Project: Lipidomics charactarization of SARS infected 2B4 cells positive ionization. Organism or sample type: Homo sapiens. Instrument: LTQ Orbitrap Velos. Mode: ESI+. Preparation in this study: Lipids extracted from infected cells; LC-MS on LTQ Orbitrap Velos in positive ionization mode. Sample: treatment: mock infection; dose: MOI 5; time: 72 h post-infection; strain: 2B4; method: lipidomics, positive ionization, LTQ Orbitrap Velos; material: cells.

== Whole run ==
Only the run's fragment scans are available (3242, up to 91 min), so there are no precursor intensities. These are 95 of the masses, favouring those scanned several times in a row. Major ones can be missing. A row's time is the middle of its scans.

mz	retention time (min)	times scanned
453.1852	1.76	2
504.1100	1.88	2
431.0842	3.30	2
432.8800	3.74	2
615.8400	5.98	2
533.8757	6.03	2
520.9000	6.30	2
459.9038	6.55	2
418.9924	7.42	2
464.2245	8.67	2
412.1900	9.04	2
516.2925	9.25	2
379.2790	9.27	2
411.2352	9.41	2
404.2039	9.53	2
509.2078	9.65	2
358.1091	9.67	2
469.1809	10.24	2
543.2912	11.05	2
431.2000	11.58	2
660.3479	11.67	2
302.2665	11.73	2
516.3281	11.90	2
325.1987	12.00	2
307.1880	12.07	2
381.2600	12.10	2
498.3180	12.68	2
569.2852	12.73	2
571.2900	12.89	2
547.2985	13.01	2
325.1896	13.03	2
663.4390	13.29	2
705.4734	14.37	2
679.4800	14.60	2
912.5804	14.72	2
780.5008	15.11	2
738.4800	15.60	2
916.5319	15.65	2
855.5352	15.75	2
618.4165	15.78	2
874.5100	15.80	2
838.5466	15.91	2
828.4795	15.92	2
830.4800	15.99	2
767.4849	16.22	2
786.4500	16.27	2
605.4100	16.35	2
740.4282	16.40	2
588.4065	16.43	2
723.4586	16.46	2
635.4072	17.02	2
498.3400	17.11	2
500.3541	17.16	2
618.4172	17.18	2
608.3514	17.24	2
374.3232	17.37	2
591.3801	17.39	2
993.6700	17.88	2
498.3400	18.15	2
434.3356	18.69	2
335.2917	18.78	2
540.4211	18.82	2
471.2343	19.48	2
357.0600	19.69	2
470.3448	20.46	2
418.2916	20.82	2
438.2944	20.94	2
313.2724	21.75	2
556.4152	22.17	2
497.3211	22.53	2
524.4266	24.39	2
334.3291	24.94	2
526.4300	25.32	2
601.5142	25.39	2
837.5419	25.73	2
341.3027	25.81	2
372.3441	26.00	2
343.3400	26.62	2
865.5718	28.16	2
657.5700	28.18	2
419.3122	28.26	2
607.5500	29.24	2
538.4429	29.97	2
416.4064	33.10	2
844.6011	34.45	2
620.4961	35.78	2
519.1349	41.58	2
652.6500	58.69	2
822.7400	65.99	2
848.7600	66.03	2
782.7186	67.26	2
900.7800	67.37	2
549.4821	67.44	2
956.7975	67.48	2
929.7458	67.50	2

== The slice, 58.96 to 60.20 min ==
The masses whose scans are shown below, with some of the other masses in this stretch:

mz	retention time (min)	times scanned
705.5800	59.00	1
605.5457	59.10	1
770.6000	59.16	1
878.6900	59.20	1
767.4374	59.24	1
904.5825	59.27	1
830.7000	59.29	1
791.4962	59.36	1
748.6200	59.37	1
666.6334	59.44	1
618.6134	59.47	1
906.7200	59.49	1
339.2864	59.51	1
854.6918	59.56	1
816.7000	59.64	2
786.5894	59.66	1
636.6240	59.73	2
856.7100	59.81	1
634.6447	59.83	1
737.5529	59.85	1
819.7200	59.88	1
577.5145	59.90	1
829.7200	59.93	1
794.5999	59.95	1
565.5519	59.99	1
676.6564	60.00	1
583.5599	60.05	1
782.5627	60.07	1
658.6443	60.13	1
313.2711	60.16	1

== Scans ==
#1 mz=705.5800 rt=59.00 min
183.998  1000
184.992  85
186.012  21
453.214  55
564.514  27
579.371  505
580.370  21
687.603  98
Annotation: Tentative composition C39H82N2O6P+. This scan alone may not settle the call. Much of the strong signal is not assigned to this ion.

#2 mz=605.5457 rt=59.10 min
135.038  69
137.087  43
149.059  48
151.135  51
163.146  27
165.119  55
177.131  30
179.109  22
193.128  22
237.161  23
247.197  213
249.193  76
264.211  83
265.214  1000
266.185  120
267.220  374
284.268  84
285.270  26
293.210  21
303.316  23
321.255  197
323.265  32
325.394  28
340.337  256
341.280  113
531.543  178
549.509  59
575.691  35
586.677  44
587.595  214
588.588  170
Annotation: Tentative composition C39H73O4+.
Peak assignments: m/z 149.059 C9H9O2+; m/z 265.214 C17H29O2+; m/z 266.185 C16H26O3+•; m/z 321.255 C24H33+; m/z 531.543 C37H71O+ (loss of C2H2O3)

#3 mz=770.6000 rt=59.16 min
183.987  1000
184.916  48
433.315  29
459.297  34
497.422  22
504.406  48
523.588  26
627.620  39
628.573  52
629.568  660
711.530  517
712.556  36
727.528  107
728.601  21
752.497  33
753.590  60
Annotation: Tentative composition C44H85NO7P+.

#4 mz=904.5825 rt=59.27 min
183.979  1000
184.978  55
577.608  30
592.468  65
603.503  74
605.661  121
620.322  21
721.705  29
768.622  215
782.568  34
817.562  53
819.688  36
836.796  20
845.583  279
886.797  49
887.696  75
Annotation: Tentative composition C47H87NO13P+.
Peak assignments: m/z 592.468 C32H67NO6P+; m/z 845.583 C46H86O11P+ (loss of CHNO2)

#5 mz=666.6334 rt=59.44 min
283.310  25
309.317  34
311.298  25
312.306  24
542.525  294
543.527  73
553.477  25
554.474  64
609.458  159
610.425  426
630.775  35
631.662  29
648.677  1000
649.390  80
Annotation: Tentative composition C42H84NO4+. Much of the strong signal is not assigned to this ion.

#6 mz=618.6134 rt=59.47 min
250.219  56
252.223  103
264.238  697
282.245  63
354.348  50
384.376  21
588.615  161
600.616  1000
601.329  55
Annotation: Tentative composition C41H80NO2+. This scan alone may not settle the call. Much of the strong signal is not assigned to this ion.

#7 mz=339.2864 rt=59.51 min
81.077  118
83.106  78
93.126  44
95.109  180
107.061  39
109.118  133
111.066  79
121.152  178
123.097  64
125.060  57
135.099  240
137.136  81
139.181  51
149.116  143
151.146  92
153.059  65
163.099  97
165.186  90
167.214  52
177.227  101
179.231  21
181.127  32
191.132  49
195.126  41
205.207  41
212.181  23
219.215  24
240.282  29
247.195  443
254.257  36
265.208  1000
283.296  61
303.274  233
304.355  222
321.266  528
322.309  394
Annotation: The ion is C21H39O3+. This scan alone may not settle the call. Much of the strong signal is not assigned to this ion.

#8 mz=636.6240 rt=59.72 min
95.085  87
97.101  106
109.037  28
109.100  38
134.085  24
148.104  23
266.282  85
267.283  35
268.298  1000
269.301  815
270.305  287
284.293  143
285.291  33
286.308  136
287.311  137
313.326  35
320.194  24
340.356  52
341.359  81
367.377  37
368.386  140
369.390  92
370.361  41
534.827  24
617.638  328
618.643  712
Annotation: The ion is C41H82NO3+.

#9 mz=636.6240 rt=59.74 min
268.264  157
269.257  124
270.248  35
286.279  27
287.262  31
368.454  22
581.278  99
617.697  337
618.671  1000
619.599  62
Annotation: Tentative composition C41H82NO3+.

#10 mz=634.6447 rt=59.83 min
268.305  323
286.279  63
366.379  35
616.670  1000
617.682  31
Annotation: Tentative composition C42H84NO2+. This scan alone may not settle the call. Much of the strong signal is not assigned to this ion.

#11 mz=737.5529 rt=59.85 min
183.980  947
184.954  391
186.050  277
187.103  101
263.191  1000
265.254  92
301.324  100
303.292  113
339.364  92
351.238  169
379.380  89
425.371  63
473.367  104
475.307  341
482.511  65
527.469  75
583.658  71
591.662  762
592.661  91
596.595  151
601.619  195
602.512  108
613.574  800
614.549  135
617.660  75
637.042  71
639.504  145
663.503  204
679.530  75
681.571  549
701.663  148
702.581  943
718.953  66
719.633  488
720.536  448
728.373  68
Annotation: Tentative composition C42H78N2O6P+. This scan alone may not settle the call.

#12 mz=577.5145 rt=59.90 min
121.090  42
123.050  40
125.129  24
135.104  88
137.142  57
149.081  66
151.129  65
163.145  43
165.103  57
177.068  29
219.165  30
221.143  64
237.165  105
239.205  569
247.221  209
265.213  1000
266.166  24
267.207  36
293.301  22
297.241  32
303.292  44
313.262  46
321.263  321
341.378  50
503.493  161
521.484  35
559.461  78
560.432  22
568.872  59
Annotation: Tentative composition C37H69O4+. This scan alone may not settle the call.

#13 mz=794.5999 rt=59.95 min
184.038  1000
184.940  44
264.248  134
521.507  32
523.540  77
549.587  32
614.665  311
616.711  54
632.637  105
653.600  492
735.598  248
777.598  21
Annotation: Tentative composition C46H85NO7P+.
Peak assignments: m/z 184.038 C11H6NO2+; m/z 523.540 C35H71O2+; m/z 735.598 C45H84O5P+ (loss of CHNO2)

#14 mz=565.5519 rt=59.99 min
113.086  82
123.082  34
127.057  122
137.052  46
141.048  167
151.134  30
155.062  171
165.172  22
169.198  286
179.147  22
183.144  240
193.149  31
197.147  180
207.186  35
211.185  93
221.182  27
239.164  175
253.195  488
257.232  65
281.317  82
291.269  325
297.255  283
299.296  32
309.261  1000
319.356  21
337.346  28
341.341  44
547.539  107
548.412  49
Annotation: Tentative composition C37H73O3+. Another ion of the same compound would help confirm this. Much of the strong signal is not assigned to this ion.

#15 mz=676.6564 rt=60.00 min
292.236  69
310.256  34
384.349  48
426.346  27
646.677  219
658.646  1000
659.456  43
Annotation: Lipid Cer 44:2;O2 (C44H85NO3, [M+H]+); chains and positions are not fixed.
Peak assignments: m/z 658.646 C44H84NO2+ (loss of H2O)

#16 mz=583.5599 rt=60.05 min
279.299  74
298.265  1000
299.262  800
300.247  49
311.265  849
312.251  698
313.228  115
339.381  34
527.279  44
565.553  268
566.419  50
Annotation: Tentative composition C37H75O4+.

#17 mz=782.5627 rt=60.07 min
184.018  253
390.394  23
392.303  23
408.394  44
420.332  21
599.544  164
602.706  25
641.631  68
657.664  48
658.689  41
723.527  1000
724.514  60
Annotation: A weak lead: PC O-34:2;O, C42H82NO8P, [M+Na]+. This scan alone may not settle the call.

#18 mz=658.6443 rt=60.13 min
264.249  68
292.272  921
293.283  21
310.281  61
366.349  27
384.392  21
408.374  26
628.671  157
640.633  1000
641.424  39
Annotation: Tentative composition C44H84NO2+.

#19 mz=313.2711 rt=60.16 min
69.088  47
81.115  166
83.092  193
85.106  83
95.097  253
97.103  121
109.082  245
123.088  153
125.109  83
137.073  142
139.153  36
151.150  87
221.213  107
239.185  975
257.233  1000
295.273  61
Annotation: Tentative composition C19H37O3+. This scan alone may not settle the call. Much of the strong signal is not assigned to this ion.

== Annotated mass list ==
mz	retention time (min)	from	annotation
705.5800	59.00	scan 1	tentatively C39H82N2O6P+ (the spectrum may be mixed)
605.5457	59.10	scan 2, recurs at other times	tentatively C39H73O4+ (perhaps background, or a peak's tail)
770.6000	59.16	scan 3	tentatively C44H85NO7P+
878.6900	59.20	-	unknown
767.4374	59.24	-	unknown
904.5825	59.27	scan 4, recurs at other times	tentatively C47H87NO13P+ (perhaps background, or a peak's tail)
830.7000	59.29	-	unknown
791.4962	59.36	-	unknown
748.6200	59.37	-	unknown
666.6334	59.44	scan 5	tentatively C42H84NO4+ (the spectrum may be mixed)
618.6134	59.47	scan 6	tentatively C41H80NO2+ (the spectrum may be mixed)
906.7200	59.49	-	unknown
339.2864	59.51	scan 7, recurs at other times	probably C21H39O3+ (the spectrum may be mixed) (perhaps background, or a peak's tail)
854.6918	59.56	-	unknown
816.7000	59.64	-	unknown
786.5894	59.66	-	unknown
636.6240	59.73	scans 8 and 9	probably C41H82NO3+
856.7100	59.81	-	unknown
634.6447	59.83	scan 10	tentatively C42H84NO2+ (the spectrum may be mixed)
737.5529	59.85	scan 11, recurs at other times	tentatively C42H78N2O6P+ (perhaps background, or a peak's tail)
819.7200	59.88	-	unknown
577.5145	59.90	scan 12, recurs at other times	tentatively C37H69O4+ (perhaps background, or a peak's tail)
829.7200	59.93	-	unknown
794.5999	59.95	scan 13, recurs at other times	tentatively C46H85NO7P+ (perhaps background, or a peak's tail)
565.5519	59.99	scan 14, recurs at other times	tentatively C37H73O3+ (the spectrum may be mixed) (perhaps background, or a peak's tail)
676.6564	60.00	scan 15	Cer 44:2;O2, C44H85NO3 [M+H]+
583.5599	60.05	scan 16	tentatively C37H75O4+
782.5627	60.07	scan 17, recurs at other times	tentatively PC O-34:2;O, C42H82NO8P [M+Na]+ (perhaps background, or a peak's tail)
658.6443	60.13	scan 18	tentatively C44H84NO2+
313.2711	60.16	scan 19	tentatively C19H37O3+ (the spectrum may be mixed)